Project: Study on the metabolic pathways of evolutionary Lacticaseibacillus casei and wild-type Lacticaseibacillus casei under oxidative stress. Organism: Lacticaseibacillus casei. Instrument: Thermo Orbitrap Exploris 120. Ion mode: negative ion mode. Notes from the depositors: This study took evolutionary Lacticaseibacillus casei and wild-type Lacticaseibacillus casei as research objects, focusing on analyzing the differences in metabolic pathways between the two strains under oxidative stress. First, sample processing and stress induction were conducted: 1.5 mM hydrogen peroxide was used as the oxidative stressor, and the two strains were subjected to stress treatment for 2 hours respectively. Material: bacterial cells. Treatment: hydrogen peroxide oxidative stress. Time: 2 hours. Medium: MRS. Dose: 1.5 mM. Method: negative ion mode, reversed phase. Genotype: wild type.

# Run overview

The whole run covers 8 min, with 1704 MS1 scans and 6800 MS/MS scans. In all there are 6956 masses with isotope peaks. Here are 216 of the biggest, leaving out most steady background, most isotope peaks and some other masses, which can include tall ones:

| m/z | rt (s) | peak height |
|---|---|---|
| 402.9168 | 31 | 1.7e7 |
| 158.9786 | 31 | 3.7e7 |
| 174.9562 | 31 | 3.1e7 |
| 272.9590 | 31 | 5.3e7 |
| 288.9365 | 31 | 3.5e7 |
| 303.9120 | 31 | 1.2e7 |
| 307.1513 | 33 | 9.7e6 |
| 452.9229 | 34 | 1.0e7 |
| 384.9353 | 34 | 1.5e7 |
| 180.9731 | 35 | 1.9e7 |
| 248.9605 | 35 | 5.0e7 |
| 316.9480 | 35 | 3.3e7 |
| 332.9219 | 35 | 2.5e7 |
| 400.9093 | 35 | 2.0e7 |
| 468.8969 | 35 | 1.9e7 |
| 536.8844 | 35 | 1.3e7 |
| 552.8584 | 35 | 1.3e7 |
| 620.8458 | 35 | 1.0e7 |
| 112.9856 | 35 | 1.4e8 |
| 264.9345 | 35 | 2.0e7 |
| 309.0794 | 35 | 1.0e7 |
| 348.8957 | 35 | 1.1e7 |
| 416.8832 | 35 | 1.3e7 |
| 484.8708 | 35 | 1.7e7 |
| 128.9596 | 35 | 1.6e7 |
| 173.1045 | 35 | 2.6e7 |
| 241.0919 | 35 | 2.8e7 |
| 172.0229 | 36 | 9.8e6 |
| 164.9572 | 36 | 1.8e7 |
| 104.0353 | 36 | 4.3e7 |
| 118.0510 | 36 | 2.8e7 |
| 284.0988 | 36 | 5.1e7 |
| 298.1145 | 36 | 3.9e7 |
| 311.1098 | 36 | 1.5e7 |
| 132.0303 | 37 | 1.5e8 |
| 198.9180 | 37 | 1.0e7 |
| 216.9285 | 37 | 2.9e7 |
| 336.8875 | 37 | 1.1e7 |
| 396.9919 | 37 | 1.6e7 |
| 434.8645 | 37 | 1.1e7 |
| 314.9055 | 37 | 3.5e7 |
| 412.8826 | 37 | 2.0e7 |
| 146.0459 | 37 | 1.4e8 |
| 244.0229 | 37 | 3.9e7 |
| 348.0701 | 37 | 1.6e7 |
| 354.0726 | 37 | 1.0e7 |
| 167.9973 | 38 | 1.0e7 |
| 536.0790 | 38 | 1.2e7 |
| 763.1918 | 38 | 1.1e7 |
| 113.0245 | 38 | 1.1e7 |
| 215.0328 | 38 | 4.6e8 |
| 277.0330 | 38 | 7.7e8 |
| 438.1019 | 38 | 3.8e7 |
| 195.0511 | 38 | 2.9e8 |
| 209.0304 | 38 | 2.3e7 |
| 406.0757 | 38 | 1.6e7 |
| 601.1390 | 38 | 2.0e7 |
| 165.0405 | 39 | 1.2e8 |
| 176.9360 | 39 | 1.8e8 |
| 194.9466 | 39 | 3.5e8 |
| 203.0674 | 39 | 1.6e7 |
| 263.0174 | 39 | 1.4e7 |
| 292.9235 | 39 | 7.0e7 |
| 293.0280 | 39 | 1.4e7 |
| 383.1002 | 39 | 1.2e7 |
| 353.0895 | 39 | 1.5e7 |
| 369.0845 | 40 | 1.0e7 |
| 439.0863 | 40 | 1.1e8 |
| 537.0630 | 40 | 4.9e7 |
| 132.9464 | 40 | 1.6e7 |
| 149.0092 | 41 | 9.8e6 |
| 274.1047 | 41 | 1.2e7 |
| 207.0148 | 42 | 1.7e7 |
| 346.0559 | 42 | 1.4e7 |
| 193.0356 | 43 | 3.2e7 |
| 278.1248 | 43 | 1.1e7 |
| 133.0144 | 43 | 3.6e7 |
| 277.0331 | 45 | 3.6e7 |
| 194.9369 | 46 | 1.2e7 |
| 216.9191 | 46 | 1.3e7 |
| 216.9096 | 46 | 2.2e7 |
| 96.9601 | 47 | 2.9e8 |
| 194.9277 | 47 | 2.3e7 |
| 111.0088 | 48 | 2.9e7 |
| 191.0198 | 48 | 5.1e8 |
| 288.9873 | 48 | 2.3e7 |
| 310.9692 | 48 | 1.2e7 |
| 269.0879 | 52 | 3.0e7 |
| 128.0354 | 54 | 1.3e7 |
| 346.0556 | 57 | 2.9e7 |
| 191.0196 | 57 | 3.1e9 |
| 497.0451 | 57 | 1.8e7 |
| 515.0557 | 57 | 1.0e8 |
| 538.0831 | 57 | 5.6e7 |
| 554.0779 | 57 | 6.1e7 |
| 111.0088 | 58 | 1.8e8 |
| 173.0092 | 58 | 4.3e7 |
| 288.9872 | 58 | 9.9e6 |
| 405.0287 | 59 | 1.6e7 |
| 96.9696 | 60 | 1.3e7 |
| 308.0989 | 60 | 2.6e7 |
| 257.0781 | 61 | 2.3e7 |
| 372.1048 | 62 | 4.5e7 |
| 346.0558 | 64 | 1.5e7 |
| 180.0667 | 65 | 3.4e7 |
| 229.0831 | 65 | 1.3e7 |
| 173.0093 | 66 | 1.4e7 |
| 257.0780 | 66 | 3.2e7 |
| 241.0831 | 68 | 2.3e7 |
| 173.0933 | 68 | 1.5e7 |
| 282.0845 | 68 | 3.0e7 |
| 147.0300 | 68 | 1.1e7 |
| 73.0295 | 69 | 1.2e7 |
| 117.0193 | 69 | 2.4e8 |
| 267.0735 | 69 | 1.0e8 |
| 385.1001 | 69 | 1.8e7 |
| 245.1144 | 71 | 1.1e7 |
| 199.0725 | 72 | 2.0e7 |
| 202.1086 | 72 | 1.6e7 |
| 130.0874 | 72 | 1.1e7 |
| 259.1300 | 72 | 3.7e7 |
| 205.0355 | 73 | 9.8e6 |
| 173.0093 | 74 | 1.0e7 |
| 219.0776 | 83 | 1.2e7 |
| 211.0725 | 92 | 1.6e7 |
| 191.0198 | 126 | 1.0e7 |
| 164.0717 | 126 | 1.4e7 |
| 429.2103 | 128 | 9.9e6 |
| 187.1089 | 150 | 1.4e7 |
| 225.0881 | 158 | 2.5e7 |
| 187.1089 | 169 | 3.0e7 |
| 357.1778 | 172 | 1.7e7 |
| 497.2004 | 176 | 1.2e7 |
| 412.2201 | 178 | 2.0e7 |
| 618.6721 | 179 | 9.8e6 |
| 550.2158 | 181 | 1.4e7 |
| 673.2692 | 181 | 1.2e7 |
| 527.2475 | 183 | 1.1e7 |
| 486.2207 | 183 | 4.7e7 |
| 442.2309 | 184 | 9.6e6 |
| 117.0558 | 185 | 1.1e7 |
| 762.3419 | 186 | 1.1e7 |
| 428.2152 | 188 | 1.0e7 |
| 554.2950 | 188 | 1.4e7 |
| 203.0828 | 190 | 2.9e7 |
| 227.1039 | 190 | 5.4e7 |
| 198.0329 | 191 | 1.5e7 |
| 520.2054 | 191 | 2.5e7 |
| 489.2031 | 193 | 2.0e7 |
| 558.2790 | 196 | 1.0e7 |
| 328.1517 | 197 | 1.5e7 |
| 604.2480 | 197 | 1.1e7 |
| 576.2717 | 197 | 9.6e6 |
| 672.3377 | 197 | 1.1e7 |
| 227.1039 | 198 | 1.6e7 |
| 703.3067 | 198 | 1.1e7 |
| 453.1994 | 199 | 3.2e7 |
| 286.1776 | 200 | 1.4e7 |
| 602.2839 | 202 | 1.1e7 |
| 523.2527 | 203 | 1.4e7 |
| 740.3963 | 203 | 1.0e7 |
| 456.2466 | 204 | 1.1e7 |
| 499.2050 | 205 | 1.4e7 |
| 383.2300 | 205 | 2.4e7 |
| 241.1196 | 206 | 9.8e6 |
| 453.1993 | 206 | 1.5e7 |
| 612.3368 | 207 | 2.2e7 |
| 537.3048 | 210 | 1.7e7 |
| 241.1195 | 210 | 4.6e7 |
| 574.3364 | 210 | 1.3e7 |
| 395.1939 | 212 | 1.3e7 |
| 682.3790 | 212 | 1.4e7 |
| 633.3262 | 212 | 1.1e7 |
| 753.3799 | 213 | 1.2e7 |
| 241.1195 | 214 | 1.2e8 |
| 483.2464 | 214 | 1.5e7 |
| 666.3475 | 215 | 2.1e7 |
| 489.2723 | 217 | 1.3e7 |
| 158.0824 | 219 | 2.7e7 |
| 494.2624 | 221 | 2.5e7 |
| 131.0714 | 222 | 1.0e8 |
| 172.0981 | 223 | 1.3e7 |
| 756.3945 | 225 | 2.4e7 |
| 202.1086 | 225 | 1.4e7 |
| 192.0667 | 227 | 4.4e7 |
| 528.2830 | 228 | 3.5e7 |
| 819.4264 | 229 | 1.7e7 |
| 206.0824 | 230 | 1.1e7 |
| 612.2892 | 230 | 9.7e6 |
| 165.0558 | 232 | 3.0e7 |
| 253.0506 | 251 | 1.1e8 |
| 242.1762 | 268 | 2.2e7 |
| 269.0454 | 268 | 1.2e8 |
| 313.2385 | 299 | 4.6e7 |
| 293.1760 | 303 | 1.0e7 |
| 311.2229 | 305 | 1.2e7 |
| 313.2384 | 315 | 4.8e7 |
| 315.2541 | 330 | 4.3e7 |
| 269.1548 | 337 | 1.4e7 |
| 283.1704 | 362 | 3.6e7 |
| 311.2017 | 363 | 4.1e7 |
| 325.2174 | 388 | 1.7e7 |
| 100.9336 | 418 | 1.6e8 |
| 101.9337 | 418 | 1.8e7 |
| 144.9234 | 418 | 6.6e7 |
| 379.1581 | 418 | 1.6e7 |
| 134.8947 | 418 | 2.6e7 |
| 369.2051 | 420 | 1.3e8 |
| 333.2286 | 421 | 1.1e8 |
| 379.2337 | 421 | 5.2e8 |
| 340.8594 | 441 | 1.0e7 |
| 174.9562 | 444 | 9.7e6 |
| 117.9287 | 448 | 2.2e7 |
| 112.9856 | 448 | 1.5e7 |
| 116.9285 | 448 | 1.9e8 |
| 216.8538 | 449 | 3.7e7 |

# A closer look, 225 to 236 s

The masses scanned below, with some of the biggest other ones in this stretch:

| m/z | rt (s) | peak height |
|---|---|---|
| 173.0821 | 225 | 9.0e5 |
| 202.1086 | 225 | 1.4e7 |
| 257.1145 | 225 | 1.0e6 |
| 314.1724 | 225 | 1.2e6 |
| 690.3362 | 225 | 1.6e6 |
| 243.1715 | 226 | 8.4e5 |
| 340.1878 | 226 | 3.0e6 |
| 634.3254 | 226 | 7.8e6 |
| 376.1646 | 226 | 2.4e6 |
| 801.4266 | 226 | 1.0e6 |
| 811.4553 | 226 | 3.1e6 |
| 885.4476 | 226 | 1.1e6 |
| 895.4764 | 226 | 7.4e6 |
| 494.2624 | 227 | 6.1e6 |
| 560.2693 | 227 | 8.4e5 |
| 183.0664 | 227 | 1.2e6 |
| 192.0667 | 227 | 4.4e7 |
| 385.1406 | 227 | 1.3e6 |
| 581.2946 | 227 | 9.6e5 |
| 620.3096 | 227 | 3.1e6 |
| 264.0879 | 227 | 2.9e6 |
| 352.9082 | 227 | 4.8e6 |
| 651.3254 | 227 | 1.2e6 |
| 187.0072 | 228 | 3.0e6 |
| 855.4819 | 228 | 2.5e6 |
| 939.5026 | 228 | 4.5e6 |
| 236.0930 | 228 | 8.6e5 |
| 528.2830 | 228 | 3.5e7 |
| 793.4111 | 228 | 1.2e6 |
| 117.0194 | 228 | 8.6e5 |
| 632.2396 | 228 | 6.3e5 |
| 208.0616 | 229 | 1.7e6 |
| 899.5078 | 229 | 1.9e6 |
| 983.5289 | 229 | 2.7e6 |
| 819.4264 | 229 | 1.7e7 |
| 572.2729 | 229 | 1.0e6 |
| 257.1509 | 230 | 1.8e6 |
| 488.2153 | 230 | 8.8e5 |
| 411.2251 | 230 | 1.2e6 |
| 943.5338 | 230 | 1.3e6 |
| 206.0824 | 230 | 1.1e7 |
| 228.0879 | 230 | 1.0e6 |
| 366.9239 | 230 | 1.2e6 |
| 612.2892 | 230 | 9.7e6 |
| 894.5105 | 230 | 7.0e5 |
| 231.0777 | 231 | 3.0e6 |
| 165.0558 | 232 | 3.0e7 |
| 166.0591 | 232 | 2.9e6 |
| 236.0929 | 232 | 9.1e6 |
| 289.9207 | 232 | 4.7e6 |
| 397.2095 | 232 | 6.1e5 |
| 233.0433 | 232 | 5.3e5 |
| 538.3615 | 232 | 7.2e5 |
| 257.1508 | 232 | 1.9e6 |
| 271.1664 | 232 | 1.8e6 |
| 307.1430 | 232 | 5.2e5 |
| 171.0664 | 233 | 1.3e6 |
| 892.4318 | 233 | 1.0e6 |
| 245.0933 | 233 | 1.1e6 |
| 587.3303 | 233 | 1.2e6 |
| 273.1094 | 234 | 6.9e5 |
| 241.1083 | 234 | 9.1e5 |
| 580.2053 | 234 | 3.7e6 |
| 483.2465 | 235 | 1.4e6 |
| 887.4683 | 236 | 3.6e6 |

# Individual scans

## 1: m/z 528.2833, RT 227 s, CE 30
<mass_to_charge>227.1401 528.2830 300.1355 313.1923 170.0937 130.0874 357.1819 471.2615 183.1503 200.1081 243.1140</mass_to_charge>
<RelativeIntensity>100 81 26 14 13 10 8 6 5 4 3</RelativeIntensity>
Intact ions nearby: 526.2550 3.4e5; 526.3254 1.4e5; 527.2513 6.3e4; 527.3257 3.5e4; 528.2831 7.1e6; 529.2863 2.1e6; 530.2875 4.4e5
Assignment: Ion formula C27H38N5O6-; adduct and structure open. (p = 1.00). Likely class: Polypeptides.
Peak assignments: 528.2830 C27H38N5O6- precursor | 471.2615 C25H35N4O5- loss of C2H3NO | 357.1819 C20H25N2O4- | 313.1923 C19H25N2O2- | 300.1355 C16H18N3O3- | 227.1401 C11H19N2O3- | 183.1503 C10H19N2O- | 170.0937 C7H12N3O2- | 130.0874 C6H12NO2-

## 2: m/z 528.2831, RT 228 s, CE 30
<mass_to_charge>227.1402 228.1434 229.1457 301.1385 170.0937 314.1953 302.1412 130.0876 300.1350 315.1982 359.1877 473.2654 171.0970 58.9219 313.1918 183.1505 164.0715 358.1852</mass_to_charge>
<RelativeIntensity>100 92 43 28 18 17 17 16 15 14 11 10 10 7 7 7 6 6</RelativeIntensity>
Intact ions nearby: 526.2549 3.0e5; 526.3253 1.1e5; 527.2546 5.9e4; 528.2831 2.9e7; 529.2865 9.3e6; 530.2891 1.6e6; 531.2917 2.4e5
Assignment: Ion C27H38N5O6-, likely [M-H]- of C27H39N5O6; structure open. (p = 0.99).
Peak assignments: 473.2654 C26H37N2O6- loss of CHN3 | 314.1953 C14H26N4O4-• | 313.1918 C19H25N2O2- | 301.1385 C11H19N5O5-• | 300.1350 C16H18N3O3- | 227.1402 C11H19N2O3- | 183.1505 C10H19N2O- | 170.0937 C7H12N3O2- | 164.0715 C9H10NO2- | 130.0876 C6H12NO2-

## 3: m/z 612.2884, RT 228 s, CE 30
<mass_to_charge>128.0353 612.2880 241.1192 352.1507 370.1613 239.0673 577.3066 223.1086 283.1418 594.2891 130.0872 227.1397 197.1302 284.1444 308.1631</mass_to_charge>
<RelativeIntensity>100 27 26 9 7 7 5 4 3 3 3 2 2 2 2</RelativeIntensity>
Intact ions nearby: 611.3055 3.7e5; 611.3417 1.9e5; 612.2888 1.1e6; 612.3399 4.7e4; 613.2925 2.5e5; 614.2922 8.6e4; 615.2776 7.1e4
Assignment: Ion formula C27H42N5O11-; adduct and structure open. (p = 0.95). Likely class: Polypeptides.
Peak assignments: 612.2880 C27H42N5O11- precursor | 370.1613 C16H24N3O7- | 352.1507 C16H22N3O6- | 241.1192 C11H17N2O4- | 239.0673 C10H11N2O5- | 223.1086 C11H15N2O3- | 128.0353 C5H6NO3-

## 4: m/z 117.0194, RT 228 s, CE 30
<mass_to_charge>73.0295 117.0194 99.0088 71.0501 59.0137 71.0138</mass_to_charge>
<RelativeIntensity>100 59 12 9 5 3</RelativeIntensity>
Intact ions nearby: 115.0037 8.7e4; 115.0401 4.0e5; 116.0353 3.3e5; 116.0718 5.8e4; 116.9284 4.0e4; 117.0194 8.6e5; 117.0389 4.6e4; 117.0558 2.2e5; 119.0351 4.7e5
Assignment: Ion formula C4H5O4-; adduct and structure open. (p = 1.00).
Peak assignments: 117.0194 C4H5O4- precursor | 99.0088 C4H3O3- loss of H2O | 73.0295 C3H5O2- loss of CO2 | 59.0137 C2H3O2- loss of C2H2O2

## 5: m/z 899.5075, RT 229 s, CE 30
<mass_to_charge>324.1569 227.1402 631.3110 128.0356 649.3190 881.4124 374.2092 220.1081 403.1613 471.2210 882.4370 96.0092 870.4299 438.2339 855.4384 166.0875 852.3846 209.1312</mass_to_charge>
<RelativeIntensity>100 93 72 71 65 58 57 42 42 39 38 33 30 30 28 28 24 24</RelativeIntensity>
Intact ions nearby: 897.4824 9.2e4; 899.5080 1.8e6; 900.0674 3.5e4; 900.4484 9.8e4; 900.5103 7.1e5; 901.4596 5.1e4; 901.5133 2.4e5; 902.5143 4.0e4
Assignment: Low-mass fragments fit 166.0875 C9H12NO2-, 128.0356 C5H6NO3-, 96.0092 C4H2NO2-. No formula scored well. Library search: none.

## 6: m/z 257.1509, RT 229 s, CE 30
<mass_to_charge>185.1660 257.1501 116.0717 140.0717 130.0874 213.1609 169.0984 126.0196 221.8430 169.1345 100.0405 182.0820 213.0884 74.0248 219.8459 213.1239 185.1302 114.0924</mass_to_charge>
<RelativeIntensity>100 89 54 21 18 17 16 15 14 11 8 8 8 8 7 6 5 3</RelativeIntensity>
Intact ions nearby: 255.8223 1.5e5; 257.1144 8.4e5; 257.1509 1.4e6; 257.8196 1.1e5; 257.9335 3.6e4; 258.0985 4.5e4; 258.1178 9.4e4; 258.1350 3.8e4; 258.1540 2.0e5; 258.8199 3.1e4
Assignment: Ion formula C12H21N2O4-; adduct and structure open. (p = 1.00).
Peak assignments: 257.1501 C12H21N2O4- precursor | 213.1609 C11H21N2O2- loss of CO2 | 213.1239 C10H17N2O3- loss of C2H4O | 213.0884 C9H13N2O4- loss of C3H8 | 185.1660 C10H21N2O- loss of C2O3 | 185.1302 C9H17N2O2- loss of C3H4O2 | 182.0820 C9H12NO3- loss of C3H9NO | 169.1345 C9H17N2O- loss of C3H4O3 | 169.0984 C8H13N2O2- loss of C4H8O2 | 140.0717 C7H10NO2- | 130.0874 C6H12NO2- | 126.0196 C5H4NO3- | 116.0717 C5H10NO2- | 100.0405 C4H6NO2- | 74.0248 C2H4NO2-

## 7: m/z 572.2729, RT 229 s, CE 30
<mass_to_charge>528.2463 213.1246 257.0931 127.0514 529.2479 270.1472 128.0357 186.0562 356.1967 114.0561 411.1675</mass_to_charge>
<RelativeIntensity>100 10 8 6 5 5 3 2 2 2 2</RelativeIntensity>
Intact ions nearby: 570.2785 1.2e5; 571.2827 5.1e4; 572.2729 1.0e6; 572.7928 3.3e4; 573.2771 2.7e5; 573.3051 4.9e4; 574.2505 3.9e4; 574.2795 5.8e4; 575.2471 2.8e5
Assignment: Ion C28H38N5O8-, likely [M-H]- of C28H39N5O8; structure open. (p = 0.99). Likely class: Polypeptides.
Candidates for C28H39N5O8 [M-H]-, with the chance of each: 0.22 CC(C)C(NC(=O)C1CCCN1C(=O)C(NC(=O)C(Cc1ccccc1)NC(=O)C1CCC(=O)N1)C(C)O)C(=O)O (in silico) | 0.78 none of these
Peak assignments: 528.2463 C26H34N5O7- loss of C2H4O | 257.0931 C14H13N2O3- | 213.1246 C10H17N2O3- | 127.0514 C5H7N2O2-

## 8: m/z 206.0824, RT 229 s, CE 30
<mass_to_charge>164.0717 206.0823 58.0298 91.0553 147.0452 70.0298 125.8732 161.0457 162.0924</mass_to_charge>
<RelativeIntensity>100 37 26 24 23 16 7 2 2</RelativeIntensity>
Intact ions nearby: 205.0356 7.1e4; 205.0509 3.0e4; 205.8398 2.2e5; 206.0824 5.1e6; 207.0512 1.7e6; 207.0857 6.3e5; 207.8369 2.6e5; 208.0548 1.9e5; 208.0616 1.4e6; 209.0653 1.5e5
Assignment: Putatively N-acetylphenylalanine (C11H13NO3, [M-H]-): CC(=O)NC(Cc1ccccc1)C(=O)O.
Peak assignments: 206.0823 C11H12NO3- precursor | 164.0717 C9H10NO2- loss of C2H2O | 147.0452 C9H7O2- (piece *C(Cc1ccccc1)C(=O)O) | 91.0553 C7H7- (piece *Cc1ccccc1) | 70.0298 C3H4NO- | 58.0298 C2H4NO-

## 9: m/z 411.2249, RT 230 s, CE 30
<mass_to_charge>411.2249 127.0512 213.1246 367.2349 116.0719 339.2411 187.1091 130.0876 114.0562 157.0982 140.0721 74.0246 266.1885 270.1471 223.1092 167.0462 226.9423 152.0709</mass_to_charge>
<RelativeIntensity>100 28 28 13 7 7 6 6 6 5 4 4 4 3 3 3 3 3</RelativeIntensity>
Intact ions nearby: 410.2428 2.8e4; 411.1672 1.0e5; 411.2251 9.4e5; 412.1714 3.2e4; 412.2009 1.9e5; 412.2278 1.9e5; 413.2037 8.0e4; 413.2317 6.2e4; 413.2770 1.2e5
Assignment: Ion C19H31N4O6-, likely [M-H]- of C19H32N4O6; structure open. (p = 0.97). Likely class: Polypeptides.
Peak assignments: 411.2249 C19H31N4O6- precursor | 367.2349 C18H31N4O4- loss of CO2 | 339.2411 C17H31N4O3- loss of C2O3 | 270.1471 C14H22O5-• | 223.1092 C11H15N2O3- | 213.1246 C10H17N2O3- | 187.1091 C8H15N2O3- | 167.0462 C7H7N2O3- | 157.0982 C7H13N2O2- | 152.0709 C8H10NO2- | 140.0721 C7H10NO2- | 130.0876 C6H12NO2- | 127.0512 C5H7N2O2- | 116.0719 C5H10NO2- | 114.0562 C5H8NO2- | 74.0246 C2H4NO2-

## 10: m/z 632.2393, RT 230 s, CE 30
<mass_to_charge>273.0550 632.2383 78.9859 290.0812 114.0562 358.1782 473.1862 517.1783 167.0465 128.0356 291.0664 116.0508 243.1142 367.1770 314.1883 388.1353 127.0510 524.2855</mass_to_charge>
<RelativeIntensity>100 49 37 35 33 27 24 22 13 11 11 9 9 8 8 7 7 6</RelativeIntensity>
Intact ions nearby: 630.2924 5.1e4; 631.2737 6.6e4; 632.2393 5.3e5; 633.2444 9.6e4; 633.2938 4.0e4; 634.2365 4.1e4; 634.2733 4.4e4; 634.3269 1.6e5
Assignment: Low-mass fragments fit 128.0356 C5H6NO3-, 127.0510 C5H7N2O2-, 116.0508 C8H6N-, 114.0562 C5H8NO2-. No formula scored well. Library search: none.

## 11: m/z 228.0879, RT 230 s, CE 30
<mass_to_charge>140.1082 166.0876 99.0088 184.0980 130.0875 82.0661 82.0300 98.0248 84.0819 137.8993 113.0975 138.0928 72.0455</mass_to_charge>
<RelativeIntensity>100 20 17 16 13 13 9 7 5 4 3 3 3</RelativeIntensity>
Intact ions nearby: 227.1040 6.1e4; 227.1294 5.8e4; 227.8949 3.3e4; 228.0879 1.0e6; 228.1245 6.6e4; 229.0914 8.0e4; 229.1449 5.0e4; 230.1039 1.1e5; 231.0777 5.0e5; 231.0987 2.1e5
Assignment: Ion C10H14NO5-, likely [M-H]- of C10H15NO5; structure open. (p = 1.00).
Candidates for C10H15NO5 [M-H]-, with the chance of each: 0.20 2-[[(Z)-3-carboxyprop-2-enoyl]amino]-4-methylpentanoic acid, CC(C)CC(NC(=O)C=CC(=O)O)C(=O)O | 0.08 CC(C)CC1NC(=O)C(CC(=O)O)OC1=O (in silico) | 0.72 none of these
Peak assignments: 184.0980 C9H14NO3- loss of CO2 | 166.0876 C9H12NO2- loss of CH2O3 | 140.1082 C8H14NO- loss of C2O4 | 130.0875 C6H12NO2- loss of C4H2O3 | 99.0088 C4H3O3- | 98.0248 C4H4NO2- | 84.0819 C5H10N- | 82.0661 C5H8N- | 82.0300 C4H4NO-

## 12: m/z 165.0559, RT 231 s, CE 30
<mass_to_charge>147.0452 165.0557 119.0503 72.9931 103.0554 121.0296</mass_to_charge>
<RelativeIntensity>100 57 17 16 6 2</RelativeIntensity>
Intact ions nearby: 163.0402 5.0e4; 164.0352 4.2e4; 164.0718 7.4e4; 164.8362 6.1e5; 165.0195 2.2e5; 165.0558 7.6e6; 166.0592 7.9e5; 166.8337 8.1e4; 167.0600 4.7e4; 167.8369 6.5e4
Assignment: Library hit: 3-phenyllactic acid; C9H10O3; [M-H]-; OC(=O)C(O)Cc1ccccc1. Could also be Tropic acid (O=C(O)C(CO)c1ccccc1).
Peak assignments: 165.0557 C9H9O3- precursor | 147.0452 C9H7O2- loss of H2O | 119.0503 C8H7O- loss of CH2O2 | 103.0554 C8H7- loss of CH2O3 | 72.9931 C2HO3- loss of C7H8

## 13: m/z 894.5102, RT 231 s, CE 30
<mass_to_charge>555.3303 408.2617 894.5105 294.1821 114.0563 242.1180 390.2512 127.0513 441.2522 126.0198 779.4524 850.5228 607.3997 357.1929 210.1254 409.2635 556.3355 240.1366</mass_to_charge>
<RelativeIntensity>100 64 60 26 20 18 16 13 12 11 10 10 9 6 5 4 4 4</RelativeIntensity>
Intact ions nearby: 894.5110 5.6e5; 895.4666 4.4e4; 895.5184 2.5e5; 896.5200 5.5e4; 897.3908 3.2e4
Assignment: Low-mass fragments fit 127.0513 C5H7N2O2-, 126.0198 C5H4NO3-, 114.0563 C5H8NO2-. No formula scored well. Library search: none.

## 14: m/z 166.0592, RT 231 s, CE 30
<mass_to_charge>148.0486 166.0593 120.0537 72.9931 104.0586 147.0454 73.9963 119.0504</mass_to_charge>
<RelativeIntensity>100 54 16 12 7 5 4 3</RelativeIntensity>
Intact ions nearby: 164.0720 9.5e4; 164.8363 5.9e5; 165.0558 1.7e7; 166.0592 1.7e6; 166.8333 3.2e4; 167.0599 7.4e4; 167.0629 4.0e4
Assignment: Ion formula C9H9O3-; adduct and structure open. What was isolated is the M+1 isotope of that ion.

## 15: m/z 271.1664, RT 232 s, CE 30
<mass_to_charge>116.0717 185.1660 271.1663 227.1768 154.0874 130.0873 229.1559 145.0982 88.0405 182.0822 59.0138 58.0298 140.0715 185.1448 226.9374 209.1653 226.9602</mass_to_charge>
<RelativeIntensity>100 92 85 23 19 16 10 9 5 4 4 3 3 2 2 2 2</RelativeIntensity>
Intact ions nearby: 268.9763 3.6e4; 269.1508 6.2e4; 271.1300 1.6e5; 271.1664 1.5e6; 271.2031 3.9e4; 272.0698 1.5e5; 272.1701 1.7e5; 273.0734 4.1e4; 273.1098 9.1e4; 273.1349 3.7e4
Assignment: Ion formula C13H23N2O4-; adduct and structure open. (p = 1.00).
Peak assignments: 271.1663 C13H23N2O4- precursor | 229.1559 C11H21N2O3- loss of C2H2O | 227.1768 C12H23N2O2- loss of CO2 | 185.1660 C10H21N2O- loss of C3H2O3 | 182.0822 C9H12NO3- loss of C4H11NO | 154.0874 C8H12NO2- | 145.0982 C6H13N2O2- | 130.0873 C6H12NO2- | 116.0717 C5H10NO2- | 88.0405 C3H6NO2-

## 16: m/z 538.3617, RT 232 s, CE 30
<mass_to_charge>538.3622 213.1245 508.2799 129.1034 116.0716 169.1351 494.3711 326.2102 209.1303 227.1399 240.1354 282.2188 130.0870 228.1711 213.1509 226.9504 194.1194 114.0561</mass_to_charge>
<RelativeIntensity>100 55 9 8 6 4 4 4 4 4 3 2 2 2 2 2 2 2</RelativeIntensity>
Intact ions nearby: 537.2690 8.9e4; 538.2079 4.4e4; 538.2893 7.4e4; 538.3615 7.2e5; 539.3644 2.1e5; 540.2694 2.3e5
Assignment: Ion C27H48N5O6-, likely [M-H]- of C27H49N5O6; structure open. (p = 0.99). Likely class: Polypeptides.
Peak assignments: 538.3622 C27H48N5O6- precursor | 494.3711 C26H48N5O4- loss of CO2 | 282.2188 C15H28N3O2- | 240.1354 C11H18N3O3- | 228.1711 C11H22N3O2- | 227.1399 C11H19N2O3- | 213.1245 C10H17N2O3- | 209.1303 C11H17N2O2- | 169.1351 C9H17N2O- | 130.0870 C6H12NO2- | 129.1034 C6H13N2O- | 116.0716 C5H10NO2-

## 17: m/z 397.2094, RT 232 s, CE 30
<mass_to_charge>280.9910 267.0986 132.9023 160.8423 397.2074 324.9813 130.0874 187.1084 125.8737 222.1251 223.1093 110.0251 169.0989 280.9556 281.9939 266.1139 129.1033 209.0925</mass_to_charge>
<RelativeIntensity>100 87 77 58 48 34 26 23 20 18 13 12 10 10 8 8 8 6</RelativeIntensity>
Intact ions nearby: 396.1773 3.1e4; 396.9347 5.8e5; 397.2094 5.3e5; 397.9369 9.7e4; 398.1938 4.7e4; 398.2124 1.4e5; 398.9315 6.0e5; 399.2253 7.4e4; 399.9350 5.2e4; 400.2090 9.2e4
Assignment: Tentative composition C18H29N4O6-. A better scan would help confirm this. Much of the strong signal is not assigned to this ion. The spectrum may be mixed.

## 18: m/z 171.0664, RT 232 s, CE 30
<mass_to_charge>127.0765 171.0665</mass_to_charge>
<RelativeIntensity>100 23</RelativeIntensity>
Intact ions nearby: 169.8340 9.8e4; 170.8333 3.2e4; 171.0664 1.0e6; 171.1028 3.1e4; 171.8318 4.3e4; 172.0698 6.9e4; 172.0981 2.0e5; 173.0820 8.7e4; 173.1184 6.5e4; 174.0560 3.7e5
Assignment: Ion C8H11O4-, likely [M-H]- of C8H12O4; structure open. (p = 0.99).
Peak assignments: 171.0665 C8H11O4- precursor | 127.0765 C7H11O2- loss of CO2

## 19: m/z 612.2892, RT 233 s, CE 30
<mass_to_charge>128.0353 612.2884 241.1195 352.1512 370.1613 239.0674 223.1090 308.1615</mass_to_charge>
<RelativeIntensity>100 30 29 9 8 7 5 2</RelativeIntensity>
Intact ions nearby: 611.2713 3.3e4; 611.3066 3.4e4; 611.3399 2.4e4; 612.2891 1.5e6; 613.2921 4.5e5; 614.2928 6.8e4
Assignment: Ion C27H42N5O11-, likely [M-H]- of C27H43N5O11; structure open. (p = 0.90). Likely class: Polypeptides.
Peak assignments: 612.2884 C27H42N5O11- precursor | 370.1613 C16H24N3O7- | 352.1512 C16H22N3O6- | 241.1195 C11H17N2O4- | 239.0674 C10H11N2O5- | 223.1090 C11H15N2O3- | 128.0353 C5H6NO3-

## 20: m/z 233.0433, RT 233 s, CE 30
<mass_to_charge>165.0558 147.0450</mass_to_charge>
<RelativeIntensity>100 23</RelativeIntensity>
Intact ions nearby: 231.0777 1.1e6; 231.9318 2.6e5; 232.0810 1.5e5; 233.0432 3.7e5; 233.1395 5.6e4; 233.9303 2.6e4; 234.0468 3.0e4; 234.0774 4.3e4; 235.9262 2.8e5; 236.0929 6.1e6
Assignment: Comes out with scan 12, and together they fit one molecule, C9H10O3, as [M-H]- there and [M-H+HCOONa]- here. [M-H+HCOONa]- of C9H10O3, probably 3-phenyllactic acid, O=C(O)C(O)Cc1ccccc1. This ion alone may not settle the call. (p = 0.87).
Peak assignments: 165.0558 C9H9O3- loss of CHNaO2 | 147.0450 C9H7O2- loss of CH3NaO3

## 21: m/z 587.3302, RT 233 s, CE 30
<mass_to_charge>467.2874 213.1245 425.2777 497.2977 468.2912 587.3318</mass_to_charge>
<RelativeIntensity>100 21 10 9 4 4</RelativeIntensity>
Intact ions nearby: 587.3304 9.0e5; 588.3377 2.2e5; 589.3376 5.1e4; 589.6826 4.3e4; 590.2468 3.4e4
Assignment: Tentative composition C27H47N4O10-. (p = 0.71).
Peak assignments: 587.3318 C27H47N4O10- precursor | 497.2977 C24H41N4O7- loss of C3H6O3 | 425.2777 C21H37N4O5- | 213.1245 C10H17N2O3-

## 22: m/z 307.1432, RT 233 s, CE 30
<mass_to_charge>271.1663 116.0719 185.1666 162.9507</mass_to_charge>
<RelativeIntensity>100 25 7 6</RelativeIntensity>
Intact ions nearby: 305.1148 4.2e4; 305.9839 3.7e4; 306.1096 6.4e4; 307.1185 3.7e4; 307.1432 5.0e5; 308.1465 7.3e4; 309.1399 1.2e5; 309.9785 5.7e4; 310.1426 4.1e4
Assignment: Ion formula C13H24ClN2O4-; adduct and structure open. (p = 1.00). Likely class: Carboxylic acids and derivatives.
Peak assignments: 271.1663 C13H23N2O4- loss of HCl | 185.1666 C10H21N2O- | 116.0719 C5H10NO2-

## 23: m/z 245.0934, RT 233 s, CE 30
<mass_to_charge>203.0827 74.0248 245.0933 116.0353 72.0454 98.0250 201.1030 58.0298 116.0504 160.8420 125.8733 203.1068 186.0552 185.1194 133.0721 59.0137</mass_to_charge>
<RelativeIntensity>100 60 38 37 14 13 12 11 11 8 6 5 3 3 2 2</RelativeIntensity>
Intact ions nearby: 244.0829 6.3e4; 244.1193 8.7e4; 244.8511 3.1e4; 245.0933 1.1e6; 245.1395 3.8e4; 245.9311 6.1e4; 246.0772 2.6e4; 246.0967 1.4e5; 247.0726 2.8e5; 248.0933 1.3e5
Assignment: Putatively N-Acetyltryptophan (C13H14N2O3, [M-H]-): CC(=O)NC(Cc1c[nH]c2ccccc12)C(=O)O Stereochemistry is not determined.
Peak assignments: 245.0933 C13H13N2O3- precursor | 203.0827 C11H11N2O2- loss of C2H2O | 201.1030 C12H13N2O- loss of CO2 | 116.0504 C8H6N- (piece *c1c[nH]c2ccccc12) | 116.0353 C4H6NO3- (piece *C(NC(C)=O)C(=O)O) | 98.0250 C4H4NO2- | 74.0248 C2H4NO2- glycinate | 72.0454 C3H6NO- | 58.0298 C2H4NO-

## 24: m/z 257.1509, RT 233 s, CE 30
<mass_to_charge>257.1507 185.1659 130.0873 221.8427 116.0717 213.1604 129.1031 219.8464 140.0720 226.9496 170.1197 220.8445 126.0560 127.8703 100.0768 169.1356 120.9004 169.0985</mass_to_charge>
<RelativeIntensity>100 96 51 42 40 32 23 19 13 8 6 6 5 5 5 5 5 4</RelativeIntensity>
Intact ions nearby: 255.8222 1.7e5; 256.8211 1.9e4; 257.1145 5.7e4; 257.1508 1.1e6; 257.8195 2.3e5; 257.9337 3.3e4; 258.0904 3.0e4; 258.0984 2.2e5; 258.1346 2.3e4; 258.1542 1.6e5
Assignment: Ion C12H21N2O4-, likely [M-H]- of C12H22N2O4; structure open. (p = 1.00).
Peak assignments: 257.1507 C12H21N2O4- precursor | 213.1604 C11H21N2O2- loss of CO2 | 185.1659 C10H21N2O- loss of C2O3 | 170.1197 C9H16NO2- loss of C3H5NO2 | 169.1356 C9H17N2O- loss of C3H4O3 | 169.0985 C8H13N2O2- loss of C4H8O2 | 140.0720 C7H10NO2- | 130.0873 C6H12NO2- | 129.1031 C6H13N2O- | 126.0560 C6H8NO2- | 116.0717 C5H10NO2- | 100.0768 C5H10NO-

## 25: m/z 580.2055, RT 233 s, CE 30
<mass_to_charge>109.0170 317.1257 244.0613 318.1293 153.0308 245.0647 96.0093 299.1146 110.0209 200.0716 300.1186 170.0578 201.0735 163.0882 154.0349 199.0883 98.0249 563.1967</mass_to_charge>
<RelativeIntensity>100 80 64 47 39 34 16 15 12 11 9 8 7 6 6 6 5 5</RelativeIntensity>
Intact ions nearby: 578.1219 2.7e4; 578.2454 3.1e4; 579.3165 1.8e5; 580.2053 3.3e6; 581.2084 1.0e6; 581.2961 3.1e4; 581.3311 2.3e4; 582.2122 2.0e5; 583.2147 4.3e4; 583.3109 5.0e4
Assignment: Ion C28H30N5O9-, likely [M-H]- of C28H31N5O9; structure open. (p = 0.95).
Peak assignments: 318.1293 C24H16N- | 317.1257 C15H17N4O4- | 245.0647 C8H11N3O6-• | 244.0613 C13H10NO4- | 201.0735 C4H13N2O7- | 200.0716 C12H10NO2- | 199.0883 C12H11N2O- | 170.0578 C6H8N3O3- | 163.0882 C9H11N2O- | 153.0308 C6H5N2O3- | 109.0170 C5H3NO2-• | 98.0249 C4H4NO2- | 96.0093 C4H2NO2-

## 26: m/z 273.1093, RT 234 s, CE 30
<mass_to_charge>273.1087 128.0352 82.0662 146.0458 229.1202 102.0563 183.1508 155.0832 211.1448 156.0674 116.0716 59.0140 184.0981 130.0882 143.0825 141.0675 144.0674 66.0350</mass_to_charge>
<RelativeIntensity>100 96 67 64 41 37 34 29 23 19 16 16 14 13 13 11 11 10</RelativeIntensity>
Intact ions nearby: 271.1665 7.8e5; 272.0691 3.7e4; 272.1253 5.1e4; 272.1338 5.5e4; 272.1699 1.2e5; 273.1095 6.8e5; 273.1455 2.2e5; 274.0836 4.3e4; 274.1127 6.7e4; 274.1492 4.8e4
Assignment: Ion C11H17N2O6-, likely [M-H]- of C11H18N2O6; structure open. (p = 0.99). Likely class: Carboxylic acids and derivatives.
Candidates for C11H18N2O6 [M-H]-, with the chance of each: 0.06 CC(C)C(NC=O)C(=O)NC(CCC(=O)O)C(=O)O (in silico) | 0.04 CC(C)CC(=NO)C(=O)NC(CCC(=O)O)C(=O)O (in silico) | 0.90 none of these
Peak assignments: 273.1087 C11H17N2O6- precursor | 229.1202 C10H17N2O4- loss of CO2 | 184.0981 C9H14NO3- loss of C2H3NO3 | 156.0674 C7H10NO3- | 155.0832 C7H11N2O2- | 146.0458 C5H8NO4- | 144.0674 C6H10NO3- | 143.0825 C6H11N2O2- | 141.0675 C6H9N2O2- | 130.0882 C6H12NO2- | 128.0352 C5H6NO3- | 116.0716 C5H10NO2- | 102.0563 C4H8NO2- | 82.0662 C5H8N- | 66.0350 C4H4N- | 59.0140 C2H3O2-

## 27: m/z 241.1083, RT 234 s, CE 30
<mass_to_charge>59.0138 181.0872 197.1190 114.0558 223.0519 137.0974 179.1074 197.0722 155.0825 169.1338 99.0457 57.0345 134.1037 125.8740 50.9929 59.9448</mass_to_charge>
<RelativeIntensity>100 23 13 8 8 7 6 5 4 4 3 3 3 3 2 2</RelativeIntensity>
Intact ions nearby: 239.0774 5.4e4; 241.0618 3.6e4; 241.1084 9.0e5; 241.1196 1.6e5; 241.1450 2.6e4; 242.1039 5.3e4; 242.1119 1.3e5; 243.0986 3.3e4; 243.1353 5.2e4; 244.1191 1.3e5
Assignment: Ion formula C12H17O5-; adduct and structure open. (p = 1.00).
Peak assignments: 197.1190 C11H17O3- loss of CO2 | 181.0872 C10H13O3- loss of C2H4O2 | 179.1074 C11H15O2- loss of CH2O3 | 137.0974 C9H13O- | 59.0138 C2H3O2-

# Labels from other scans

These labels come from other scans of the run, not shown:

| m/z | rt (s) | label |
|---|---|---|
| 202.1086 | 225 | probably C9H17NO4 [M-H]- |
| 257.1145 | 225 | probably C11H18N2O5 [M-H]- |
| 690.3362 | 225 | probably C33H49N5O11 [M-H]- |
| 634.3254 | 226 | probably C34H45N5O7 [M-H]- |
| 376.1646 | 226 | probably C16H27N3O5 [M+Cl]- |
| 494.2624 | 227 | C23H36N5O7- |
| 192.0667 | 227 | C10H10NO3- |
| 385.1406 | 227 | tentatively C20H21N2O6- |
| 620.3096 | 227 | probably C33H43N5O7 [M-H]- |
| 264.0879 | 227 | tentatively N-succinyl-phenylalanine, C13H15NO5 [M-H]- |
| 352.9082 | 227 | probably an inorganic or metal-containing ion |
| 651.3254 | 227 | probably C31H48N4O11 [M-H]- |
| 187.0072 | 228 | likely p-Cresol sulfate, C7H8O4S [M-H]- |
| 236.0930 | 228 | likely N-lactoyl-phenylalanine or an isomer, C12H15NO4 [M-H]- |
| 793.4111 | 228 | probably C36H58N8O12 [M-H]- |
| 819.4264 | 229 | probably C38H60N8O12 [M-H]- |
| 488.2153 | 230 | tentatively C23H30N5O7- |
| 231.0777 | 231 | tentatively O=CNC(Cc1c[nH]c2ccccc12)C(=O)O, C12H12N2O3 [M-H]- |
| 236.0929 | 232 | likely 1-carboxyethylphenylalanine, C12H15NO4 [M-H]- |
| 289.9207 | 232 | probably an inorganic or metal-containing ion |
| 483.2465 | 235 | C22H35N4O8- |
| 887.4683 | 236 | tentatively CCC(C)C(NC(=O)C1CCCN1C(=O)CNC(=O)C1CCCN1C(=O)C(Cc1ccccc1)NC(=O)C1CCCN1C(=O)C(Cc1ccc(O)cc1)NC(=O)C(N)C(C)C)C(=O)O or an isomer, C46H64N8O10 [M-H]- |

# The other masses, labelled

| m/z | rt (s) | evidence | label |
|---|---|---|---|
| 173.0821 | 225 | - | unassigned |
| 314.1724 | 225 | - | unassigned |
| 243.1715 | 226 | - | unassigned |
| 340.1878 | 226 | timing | probably [M-H]- of the molecule that gives 376.1646 (C16H27N3O5) |
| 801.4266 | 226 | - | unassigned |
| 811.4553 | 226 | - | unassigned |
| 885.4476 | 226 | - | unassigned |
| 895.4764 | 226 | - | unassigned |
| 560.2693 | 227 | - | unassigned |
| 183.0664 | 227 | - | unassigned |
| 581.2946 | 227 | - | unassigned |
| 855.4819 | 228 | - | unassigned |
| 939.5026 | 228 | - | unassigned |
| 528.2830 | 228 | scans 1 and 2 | probably C27H39N5O6 [M-H]- |
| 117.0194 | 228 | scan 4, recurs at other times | C4H5O4- (perhaps background, or a peak's tail) |
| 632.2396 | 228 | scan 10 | unassigned |
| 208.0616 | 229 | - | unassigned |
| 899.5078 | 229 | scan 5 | unassigned |
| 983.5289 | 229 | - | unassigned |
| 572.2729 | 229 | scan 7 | probably C28H39N5O8 [M-H]- |
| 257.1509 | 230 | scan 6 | C12H21N2O4- |
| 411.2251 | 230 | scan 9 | probably C19H32N4O6 [M-H]- |
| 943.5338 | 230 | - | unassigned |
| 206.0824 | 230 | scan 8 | putatively N-acetylphenylalanine, C11H13NO3 [M-H]- |
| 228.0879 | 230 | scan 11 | probably C10H15NO5 [M-H]- |
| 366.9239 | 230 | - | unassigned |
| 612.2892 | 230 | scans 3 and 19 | probably C27H43N5O11 [M-H]- |
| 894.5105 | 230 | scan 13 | unassigned |
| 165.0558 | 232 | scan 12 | putatively 3-phenyllactic acid or an isomer, C9H10O3 [M-H]- |
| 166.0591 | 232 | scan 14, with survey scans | probably an isotope peak of 165.0558 |
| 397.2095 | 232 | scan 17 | tentatively C18H29N4O6- (the spectrum may be mixed) |
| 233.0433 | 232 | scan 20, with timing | probably [M-H+HCOONa]- of the molecule that gives 165.0558 (putatively 3-phenyllactic acid or an isomer) |
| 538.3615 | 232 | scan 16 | probably C27H49N5O6 [M-H]- |
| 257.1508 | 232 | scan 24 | probably C12H22N2O4 [M-H]- |
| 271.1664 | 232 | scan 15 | C13H23N2O4- |
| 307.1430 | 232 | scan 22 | C13H24ClN2O4- |
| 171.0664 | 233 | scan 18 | probably C8H12O4 [M-H]- |
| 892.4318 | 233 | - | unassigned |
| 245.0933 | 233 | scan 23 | putatively N-Acetyltryptophan, C13H14N2O3 [M-H]- |
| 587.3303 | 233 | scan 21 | tentatively C27H47N4O10- |
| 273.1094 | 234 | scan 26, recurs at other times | probably C11H18N2O6 [M-H]- (perhaps background, or a peak's tail) |
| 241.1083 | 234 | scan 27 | C12H17O5- |
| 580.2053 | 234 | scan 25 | probably C28H31N5O9 [M-H]- |

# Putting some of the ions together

- At 226 s, 2 masses probably come from one molecule, C16H27N3O5: 376.1646 [M+Cl]- and 340.1878 [M-H]-.
- At 232 s, 2 masses probably come from one molecule, putatively 3-phenyllactic acid or an isomer (C9H10O3): 165.0558 [M-H]- and 233.0433 [M-H+HCOONa]-.